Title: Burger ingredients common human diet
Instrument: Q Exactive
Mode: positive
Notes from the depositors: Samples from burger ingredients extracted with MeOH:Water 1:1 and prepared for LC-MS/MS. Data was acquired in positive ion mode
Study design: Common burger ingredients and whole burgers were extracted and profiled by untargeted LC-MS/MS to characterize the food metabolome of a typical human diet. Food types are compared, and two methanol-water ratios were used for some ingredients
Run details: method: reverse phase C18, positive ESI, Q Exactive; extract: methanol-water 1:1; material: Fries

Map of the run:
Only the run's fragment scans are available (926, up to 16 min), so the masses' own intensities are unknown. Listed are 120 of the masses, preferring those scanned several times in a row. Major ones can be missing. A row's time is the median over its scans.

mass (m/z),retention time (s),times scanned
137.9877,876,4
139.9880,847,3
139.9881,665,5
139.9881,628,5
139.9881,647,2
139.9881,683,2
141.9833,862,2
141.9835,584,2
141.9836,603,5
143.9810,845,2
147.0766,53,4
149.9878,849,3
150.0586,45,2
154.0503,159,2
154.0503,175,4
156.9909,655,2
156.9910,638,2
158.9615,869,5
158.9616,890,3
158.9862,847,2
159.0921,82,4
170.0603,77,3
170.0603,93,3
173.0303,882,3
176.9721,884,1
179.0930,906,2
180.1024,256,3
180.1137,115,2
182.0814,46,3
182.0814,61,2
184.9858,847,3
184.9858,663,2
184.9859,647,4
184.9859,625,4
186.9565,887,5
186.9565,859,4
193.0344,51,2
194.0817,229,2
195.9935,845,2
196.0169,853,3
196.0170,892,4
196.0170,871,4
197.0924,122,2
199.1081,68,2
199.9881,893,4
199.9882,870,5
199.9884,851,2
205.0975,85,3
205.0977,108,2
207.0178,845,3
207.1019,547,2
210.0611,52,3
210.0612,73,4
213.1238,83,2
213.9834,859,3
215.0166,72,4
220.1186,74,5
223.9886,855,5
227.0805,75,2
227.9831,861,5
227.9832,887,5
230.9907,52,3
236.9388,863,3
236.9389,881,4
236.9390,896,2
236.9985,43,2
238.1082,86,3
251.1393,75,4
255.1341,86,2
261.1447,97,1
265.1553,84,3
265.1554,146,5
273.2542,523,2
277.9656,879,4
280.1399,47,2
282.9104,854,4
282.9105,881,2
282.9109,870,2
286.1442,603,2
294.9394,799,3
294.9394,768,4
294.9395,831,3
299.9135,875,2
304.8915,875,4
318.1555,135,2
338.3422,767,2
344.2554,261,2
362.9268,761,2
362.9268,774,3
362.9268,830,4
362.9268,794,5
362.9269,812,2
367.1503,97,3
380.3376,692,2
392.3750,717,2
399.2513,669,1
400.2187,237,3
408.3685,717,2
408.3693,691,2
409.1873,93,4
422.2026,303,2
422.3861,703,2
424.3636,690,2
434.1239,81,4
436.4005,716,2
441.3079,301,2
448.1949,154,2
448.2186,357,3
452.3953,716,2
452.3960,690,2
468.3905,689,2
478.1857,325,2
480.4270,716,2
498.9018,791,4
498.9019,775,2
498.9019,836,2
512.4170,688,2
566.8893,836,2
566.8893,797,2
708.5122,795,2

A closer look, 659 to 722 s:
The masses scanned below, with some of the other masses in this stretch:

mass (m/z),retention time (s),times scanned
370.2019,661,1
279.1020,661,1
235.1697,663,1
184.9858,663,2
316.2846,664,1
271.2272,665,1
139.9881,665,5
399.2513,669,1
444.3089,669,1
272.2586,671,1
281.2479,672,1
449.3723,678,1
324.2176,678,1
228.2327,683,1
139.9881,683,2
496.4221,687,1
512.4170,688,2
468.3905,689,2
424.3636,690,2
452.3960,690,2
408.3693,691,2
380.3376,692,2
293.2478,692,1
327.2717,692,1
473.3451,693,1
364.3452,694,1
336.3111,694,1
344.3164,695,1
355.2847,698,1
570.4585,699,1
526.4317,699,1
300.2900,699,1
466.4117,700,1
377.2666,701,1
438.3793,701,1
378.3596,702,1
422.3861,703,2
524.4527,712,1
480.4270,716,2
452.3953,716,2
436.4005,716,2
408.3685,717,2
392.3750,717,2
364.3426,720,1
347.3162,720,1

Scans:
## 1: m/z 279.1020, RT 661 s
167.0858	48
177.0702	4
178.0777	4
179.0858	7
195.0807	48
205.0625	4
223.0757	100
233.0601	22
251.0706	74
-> The ion is C18H15O3+. Confidence 1.00.
Peak assignments:
251.0706 C16H11O3+ (loss of C2H4)
233.0601 C16H9O2+ (loss of C2H6O)
223.0757 C15H11O2+ (loss of C3H4O)
195.0807 C14H11O+ (loss of C4H4O2)
179.0858 C14H11+
167.0858 C13H11+

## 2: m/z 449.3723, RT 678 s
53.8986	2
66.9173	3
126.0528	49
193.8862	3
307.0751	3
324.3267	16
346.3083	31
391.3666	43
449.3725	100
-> Tentatively carboxymethyl-dimethyl-[3-(octadecanoylamino)propyl]azanium, CCCCCCCCCCCCCCCCCC(=O)NCCC[N+](C)(C)CC(=O)[O-] or a related isomer (C25H50N2O3, [M+Na]+). Confidence 0.58.
Peak assignments:
449.3725 C25H50N2NaO3+ precursor
391.3666 C23H48N2NaO+ (loss of C2H2O2)
346.3083 C21H41NNaO+
324.3267 C21H42NO+
126.0528 C4H9NNaO2+

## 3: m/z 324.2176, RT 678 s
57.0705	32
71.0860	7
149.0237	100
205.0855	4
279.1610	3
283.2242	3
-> Ion C18H30NO4+, likely [M+NH4]+ of C18H26O4; structure open. Confidence 0.94. Likely class: Benzene and substituted derivatives.
Peak assignments:
149.0237 C8H5O3+
71.0860 C5H11+
57.0705 C4H9+

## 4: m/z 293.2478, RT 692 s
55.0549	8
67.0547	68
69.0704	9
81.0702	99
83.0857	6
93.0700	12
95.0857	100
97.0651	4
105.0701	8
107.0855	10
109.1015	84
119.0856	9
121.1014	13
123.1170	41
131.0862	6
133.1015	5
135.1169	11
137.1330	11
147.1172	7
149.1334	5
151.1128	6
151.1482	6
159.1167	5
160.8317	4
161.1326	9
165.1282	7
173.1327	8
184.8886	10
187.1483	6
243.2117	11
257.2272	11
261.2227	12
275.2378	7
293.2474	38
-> Tentatively the lipid FA 18:3 methyl ester (C19H32O2, [M+H]+). Confidence 0.53.
Peak assignments:
293.2474 C19H33O2+ precursor
275.2378 C19H31O+ (loss of H2O)
261.2227 C18H29O+ (loss of CH4O)
257.2272 C19H29+ (loss of 2 H2O)
243.2117 C18H27+
165.1282 C11H17O+
161.1326 C12H17+
159.1167 C12H15+
151.1482 C11H19+
151.1128 C10H15O+
149.1334 C11H17+
147.1172 C11H15+
137.1330 C10H17+
135.1169 C10H15+
133.1015 C10H13+
131.0862 C10H11+
123.1170 C9H15+
121.1014 C9H13+
119.0856 C9H11+
109.1015 C8H13+
107.0855 C8H11+
105.0701 C8H9+
97.0651 C6H9O+
95.0857 C7H11+
93.0700 C7H9+
83.0857 C6H11+
81.0702 C6H9+
69.0704 C5H9+
67.0547 C5H7+
55.0549 C4H7+

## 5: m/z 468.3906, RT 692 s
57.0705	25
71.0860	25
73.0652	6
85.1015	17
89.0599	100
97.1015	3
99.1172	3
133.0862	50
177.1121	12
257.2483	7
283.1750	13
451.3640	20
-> Ion C24H54NO7+, likely [M+NH4]+ of C24H50O7; structure open. Confidence 0.99. Likely class: Organooxygen compounds.
Peak assignments:
451.3640 C24H51O7+ (loss of NH3)
283.1750 C12H27O7+
257.2483 C16H33O2+
85.1015 C6H13+
73.0652 C4H9O+
71.0860 C5H11+
57.0705 C4H9+
Structure candidates for C24H50O7 [M+NH4]+, most likely first:
Hexaethylene glycol monododecyl ether, CCCCCCCCCCCCOCCOCCOCCOCCOCCOCCO (54%)
not listed (46%)

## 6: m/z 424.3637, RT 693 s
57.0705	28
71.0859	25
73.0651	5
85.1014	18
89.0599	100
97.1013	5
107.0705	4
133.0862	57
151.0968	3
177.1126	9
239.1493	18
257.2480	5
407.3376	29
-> [M+NH4]+ of C22H46O6; probably Laureth-5, CCCCCCCCCCCCOCCOCCOCCOCCOCCO or a near isomer. Confidence 0.80.
Peak assignments:
407.3376 C22H47O6+ (loss of NH3)
239.1493 C10H23O6+
97.1013 C7H13+
85.1014 C6H13+
73.0651 C4H9O+
71.0859 C5H11+
57.0705 C4H9+

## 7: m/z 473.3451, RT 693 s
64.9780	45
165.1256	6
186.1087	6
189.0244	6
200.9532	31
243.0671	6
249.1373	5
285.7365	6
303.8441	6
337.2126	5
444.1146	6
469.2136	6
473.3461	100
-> Comes out with scan 5, and the two masses fit one molecule, C24H50O7, as [M+NH4]+ there and [M+Na]+ here. The ion is then C24H50NaO7+.

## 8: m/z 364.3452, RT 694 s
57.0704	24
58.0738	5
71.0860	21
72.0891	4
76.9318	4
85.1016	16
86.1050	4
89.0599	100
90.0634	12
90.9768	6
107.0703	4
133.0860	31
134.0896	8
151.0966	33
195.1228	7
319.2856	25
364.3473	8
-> Tentatively 2-[2-(2-tetradecoxyethoxy)ethoxy]ethanol, CCCCCCCCCCCCCCOCCOCCOCCO or a related isomer (C20H42O4, [M+NH4]+). Confidence 0.50.
Peak assignments:
319.2856 C18H39O4+ (loss of C2H7N)
151.0966 C6H15O4+
107.0703 C4H11O3+
85.1016 C6H13+
71.0860 C5H11+
57.0704 C4H9+

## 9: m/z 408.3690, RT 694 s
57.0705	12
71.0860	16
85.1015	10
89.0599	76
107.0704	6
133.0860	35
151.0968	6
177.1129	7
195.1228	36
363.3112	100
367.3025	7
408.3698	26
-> [M+NH4]+ of C22H46O5; probably 2-[2-[2-(2-tetradecoxyethoxy)ethoxy]ethoxy]ethanol, CCCCCCCCCCCCCCOCCOCCOCCOCCO or a near isomer. Confidence 0.70.
Peak assignments:
408.3698 C22H50NO5+ precursor
363.3112 C20H43O5+ (loss of C2H7N)
195.1228 C8H19O5+
151.0968 C6H15O4+
107.0704 C4H11O3+
85.1015 C6H13+
71.0860 C5H11+
57.0705 C4H9+

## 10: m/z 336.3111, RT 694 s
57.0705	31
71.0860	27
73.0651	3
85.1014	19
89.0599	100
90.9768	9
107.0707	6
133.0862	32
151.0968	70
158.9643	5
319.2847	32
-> [M+NH4]+ of C18H38O4; probably Triethylene Glycol Monododecyl Ether, CCCCCCCCCCCCOCCOCCOCCO or a near isomer. Confidence 0.70.
Peak assignments:
319.2847 C18H39O4+ (loss of NH3)
151.0968 C6H15O4+
107.0707 C4H11O3+
85.1014 C6H13+
71.0860 C5H11+
57.0705 C4H9+

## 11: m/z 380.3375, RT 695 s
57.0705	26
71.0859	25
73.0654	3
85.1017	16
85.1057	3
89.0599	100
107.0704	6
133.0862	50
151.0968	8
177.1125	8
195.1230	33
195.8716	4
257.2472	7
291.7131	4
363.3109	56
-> [M+NH4]+ of C20H42O5; probably 3,6,9,12-Tetraoxatetracosan-1-ol, CCCCCCCCCCCCOCCOCCOCCOCCO or a near isomer. Confidence 0.79.
Peak assignments:
363.3109 C20H43O5+ (loss of NH3)
195.1230 C8H19O5+
151.0968 C6H15O4+
107.0704 C4H11O3+
85.1017 C6H13+
71.0859 C5H11+
57.0705 C4H9+

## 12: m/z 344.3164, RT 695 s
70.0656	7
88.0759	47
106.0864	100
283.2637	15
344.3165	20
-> [M+H]+ of C20H41NO3; probably N,N-bis(2-hydroxyethyl)hexadecanamide, CCCCCCCCCCCCCCCC(=O)N(CCO)CCO or a near isomer. Confidence 0.78.
Peak assignments:
344.3165 C20H42NO3+ precursor
283.2637 C18H35O2+ (loss of C2H7NO)
106.0864 C4H12NO2+
88.0759 C4H10NO+
70.0656 C4H8N+

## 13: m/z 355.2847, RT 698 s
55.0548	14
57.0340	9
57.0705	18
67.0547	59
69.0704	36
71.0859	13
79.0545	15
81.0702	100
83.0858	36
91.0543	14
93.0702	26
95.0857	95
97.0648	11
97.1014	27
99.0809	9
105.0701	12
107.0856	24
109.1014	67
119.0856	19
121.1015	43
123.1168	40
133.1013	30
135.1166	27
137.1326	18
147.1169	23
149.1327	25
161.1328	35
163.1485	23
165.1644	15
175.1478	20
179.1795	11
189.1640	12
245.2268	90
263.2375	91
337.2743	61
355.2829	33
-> Ion C21H39O4+, likely [M+H]+ of C21H38O4; structure open. Confidence 0.97.
Peak assignments:
355.2829 C21H39O4+ precursor
337.2743 C21H37O3+ (loss of H2O)
263.2375 C18H31O+ (loss of C3H8O3)
245.2268 C18H29+
189.1640 C14H21+
179.1795 C13H23+
175.1478 C13H19+
165.1644 C12H21+
163.1485 C12H19+
161.1328 C12H17+
149.1327 C11H17+
147.1169 C11H15+
137.1326 C10H17+
135.1166 C10H15+
133.1013 C10H13+
123.1168 C9H15+
121.1015 C9H13+
119.0856 C9H11+
109.1014 C8H13+
107.0856 C8H11+
105.0701 C8H9+
99.0809 C6H11O+
97.1014 C7H13+
97.0648 C6H9O+
95.0857 C7H11+
93.0702 C7H9+
91.0543 C7H7+
83.0858 C6H11+
81.0702 C6H9+
79.0545 C6H7+
71.0859 C5H11+
69.0704 C5H9+
67.0547 C5H7+
57.0705 C4H9+
57.0340 C3H5O+
55.0548 C4H7+

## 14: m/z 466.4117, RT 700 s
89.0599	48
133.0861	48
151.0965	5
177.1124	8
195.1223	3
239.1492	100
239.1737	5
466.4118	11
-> Ion C25H56NO6+, likely [M+NH4]+ of C25H52O6; structure open. Confidence 0.89.
Peak assignments:
466.4118 C25H56NO6+ precursor
239.1492 C10H23O6+
151.0965 C6H15O4+
Structure candidates for C25H52O6 [M+NH4]+, most likely first:
CCCCCCCCCCCCCCCOCCOCCOCCOCCOCCO (29%)
CCCCCCCCCCCCCC(C)OCCOCCOCCOCCOCCO (in silico) (6%)
not listed (65%)

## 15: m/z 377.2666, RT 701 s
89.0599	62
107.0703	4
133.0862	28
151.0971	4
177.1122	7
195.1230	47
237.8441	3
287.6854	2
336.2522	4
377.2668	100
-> Comes out with scan 13, and the two masses fit one molecule, C21H38O4, as [M+H]+ there and [M+Na]+ here. Probably MG 18:2, C21H38O4, as [M+Na]+. Another ion of the same compound would help confirm this. Confidence 0.77.
Peak assignments:
377.2668 C21H38NaO4+ precursor
151.0971 C6H15O4+
107.0703 C4H11O3+

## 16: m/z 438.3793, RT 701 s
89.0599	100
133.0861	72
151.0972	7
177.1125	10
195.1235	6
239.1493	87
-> Ion C23H52NO6+, likely [M+NH4]+ of C23H48O6; structure open. Confidence 0.89. Likely class: Organooxygen compounds.
Peak assignments:
239.1493 C10H23O6+
195.1235 C8H19O5+
151.0972 C6H15O4+
Structure candidates for C23H48O6 [M+NH4]+, most likely first:
2-[2-[2-[2-(2-tridecoxyethoxy)ethoxy]ethoxy]ethoxy]ethanol, CCCCCCCCCCCCCOCCOCCOCCOCCOCCO (20%)
CCCCCCCCCCCC(C)OCCOCCOCCOCCOCCO (in silico) (11%)
not listed (69%)

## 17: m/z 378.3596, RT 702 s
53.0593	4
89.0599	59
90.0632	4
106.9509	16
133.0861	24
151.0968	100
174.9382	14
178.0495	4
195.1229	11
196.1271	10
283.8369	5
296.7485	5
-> Tentative composition C21H48NO4+. Confidence 0.59.
Peak assignments:
151.0968 C6H15O4+
Structure candidates for C21H44O4 [M+NH4]+, most likely first:
2-[2-(2-pentadecoxyethoxy)ethoxy]ethanol, CCCCCCCCCCCCCCCOCCOCCOCCO (21%)
not listed (79%)

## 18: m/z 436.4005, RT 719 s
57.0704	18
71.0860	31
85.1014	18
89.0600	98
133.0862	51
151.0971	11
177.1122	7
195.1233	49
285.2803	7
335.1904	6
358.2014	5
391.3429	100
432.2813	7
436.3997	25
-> Tentatively 2-[2-[2-(2-hexadecoxyethoxy)ethoxy]ethoxy]ethanol, CCCCCCCCCCCCCCCCOCCOCCOCCOCCO or a related isomer (C24H50O5, [M+NH4]+). Confidence 0.58. Likely class: Organooxygen compounds.
Peak assignments:
436.3997 C24H54NO5+ precursor
391.3429 C22H47O5+ (loss of C2H7N)
195.1233 C8H19O5+
151.0971 C6H15O4+
85.1014 C6H13+
71.0860 C5H11+
57.0704 C4H9+

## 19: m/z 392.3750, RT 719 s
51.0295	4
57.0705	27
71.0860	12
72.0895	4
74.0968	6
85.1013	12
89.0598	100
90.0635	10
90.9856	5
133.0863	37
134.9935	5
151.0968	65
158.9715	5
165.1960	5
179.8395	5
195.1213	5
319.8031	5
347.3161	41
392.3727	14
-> Tentatively 2-[2-(2-hexadecoxyethoxy)ethoxy]ethanol, CCCCCCCCCCCCCCCCOCCOCCOCCO or a related isomer (C22H46O4, [M+NH4]+). Confidence 0.65. Likely class: Organooxygen compounds.
Peak assignments:
392.3727 C22H50NO4+ precursor
347.3161 C20H43O4+ (loss of C2H7N)
151.0968 C6H15O4+
85.1013 C6H13+
71.0860 C5H11+
57.0705 C4H9+

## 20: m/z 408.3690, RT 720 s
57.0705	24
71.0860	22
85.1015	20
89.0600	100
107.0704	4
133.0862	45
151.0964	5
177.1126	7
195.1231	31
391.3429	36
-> Tentatively 2-[2-[2-(2-tetradecoxyethoxy)ethoxy]ethoxy]ethanol, CCCCCCCCCCCCCCOCCOCCOCCOCCO or a related isomer (C22H46O5, [M+NH4]+). Confidence 0.52. Likely class: Organooxygen compounds.
Peak assignments:
391.3429 C22H47O5+ (loss of NH3)
195.1231 C8H19O5+
151.0964 C6H15O4+
107.0704 C4H11O3+
85.1015 C6H13+
71.0860 C5H11+
57.0705 C4H9+
Structure candidates for C22H46O5 [M+NH4]+, most likely first:
2-[2-[2-(2-tetradecoxyethoxy)ethoxy]ethoxy]ethanol, CCCCCCCCCCCCCCOCCOCCOCCOCCO (40%)
not listed (60%)

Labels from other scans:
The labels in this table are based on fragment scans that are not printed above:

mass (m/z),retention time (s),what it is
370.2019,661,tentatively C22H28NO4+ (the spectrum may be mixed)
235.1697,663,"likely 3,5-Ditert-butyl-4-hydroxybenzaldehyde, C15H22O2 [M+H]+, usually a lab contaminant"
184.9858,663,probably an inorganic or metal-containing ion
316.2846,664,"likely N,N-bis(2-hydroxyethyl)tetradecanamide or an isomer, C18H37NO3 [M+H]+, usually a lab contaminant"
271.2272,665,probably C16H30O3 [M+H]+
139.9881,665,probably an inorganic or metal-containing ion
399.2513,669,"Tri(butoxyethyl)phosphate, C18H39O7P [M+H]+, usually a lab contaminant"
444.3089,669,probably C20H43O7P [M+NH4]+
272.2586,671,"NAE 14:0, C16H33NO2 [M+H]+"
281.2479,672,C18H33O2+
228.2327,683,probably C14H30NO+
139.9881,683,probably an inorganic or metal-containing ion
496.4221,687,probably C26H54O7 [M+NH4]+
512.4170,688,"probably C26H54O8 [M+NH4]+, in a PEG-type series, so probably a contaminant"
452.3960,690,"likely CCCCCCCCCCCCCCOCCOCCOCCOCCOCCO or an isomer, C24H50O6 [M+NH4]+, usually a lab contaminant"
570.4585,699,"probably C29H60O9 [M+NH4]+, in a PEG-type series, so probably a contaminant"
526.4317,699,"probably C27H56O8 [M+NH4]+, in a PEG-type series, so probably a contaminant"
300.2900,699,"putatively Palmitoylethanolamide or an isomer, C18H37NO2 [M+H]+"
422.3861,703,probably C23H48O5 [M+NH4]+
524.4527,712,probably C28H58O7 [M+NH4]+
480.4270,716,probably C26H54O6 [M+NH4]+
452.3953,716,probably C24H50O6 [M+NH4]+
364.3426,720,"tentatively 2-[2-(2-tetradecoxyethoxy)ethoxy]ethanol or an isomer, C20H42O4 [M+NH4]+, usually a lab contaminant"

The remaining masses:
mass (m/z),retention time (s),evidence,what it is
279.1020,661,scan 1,C18H15O3+
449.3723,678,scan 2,"tentatively carboxymethyl-dimethyl-[3-(octadecanoylamino)propyl]azanium or an isomer, C25H50N2O3 [M+Na]+, usually a lab contaminant"
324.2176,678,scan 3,probably C18H26O4 [M+NH4]+
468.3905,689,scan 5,"probably C24H50O7 [M+NH4]+, in a PEG-type series, so probably a contaminant"
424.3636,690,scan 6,"likely Laureth-5 or an isomer, C22H46O6 [M+NH4]+, usually a lab contaminant"
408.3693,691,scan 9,"likely 2-[2-[2-(2-tetradecoxyethoxy)ethoxy]ethoxy]ethanol or an isomer, C22H46O5 [M+NH4]+, usually a lab contaminant"
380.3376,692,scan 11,"likely 3,6,9,12-Tetraoxatetracosan-1-ol or an isomer, C20H42O5 [M+NH4]+, usually a lab contaminant"
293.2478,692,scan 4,"tentatively FA 18:3 methyl ester, C19H32O2 [M+H]+"
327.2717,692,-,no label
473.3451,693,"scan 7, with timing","probably [M+Na]+ of the molecule that gives 468.3905 (C24H50O7), in a PEG-type series, so probably a contaminant"
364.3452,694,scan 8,"tentatively 2-[2-(2-tetradecoxyethoxy)ethoxy]ethanol or an isomer, C20H42O4 [M+NH4]+, usually a lab contaminant"
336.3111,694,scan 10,"likely Triethylene Glycol Monododecyl Ether or an isomer, C18H38O4 [M+NH4]+, usually a lab contaminant"
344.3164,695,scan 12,"likely N,N-bis(2-hydroxyethyl)hexadecanamide or an isomer, C20H41NO3 [M+H]+, usually a lab contaminant"
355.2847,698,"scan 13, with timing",probably [M+H]+ of the molecule that gives 377.2666 (likely MG 18:2)
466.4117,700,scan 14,probably C25H52O6 [M+NH4]+
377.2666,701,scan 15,"likely MG 18:2, C21H38O4 [M+Na]+"
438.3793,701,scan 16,"probably C23H48O6 [M+NH4]+, in a PEG-type series, so probably a contaminant"
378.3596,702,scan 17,tentatively C21H48NO4+
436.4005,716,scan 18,"tentatively 2-[2-[2-(2-hexadecoxyethoxy)ethoxy]ethoxy]ethanol or an isomer, C24H50O5 [M+NH4]+, usually a lab contaminant"
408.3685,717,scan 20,"tentatively 2-[2-[2-(2-tetradecoxyethoxy)ethoxy]ethoxy]ethanol or an isomer, C22H46O5 [M+NH4]+, usually a lab contaminant"
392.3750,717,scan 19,"tentatively 2-[2-(2-hexadecoxyethoxy)ethoxy]ethanol or an isomer, C22H46O4 [M+NH4]+, usually a lab contaminant"
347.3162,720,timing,"probably [M+H]+ of the molecule that gives 364.3426 (tentatively 2-[2-(2-tetradecoxyethoxy)ethoxy]ethanol or an isomer), usually a lab contaminant"

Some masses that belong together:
- At 689 s, 2 masses probably come from one molecule, C24H50O7, in a PEG-type series, so probably a contaminant: 468.3905 [M+NH4]+ and 473.3451 [M+Na]+.
- At 701 s, 2 masses probably come from one molecule, likely MG 18:2 (C21H38O4): 377.2666 [M+Na]+ and 355.2847 [M+H]+.
- At 720 s, 2 masses probably come from one molecule, tentatively 2-[2-(2-tetradecoxyethoxy)ethoxy]ethanol or an isomer (C20H42O4), usually a lab contaminant: 364.3426 [M+NH4]+ and 347.3162 [M+H]+.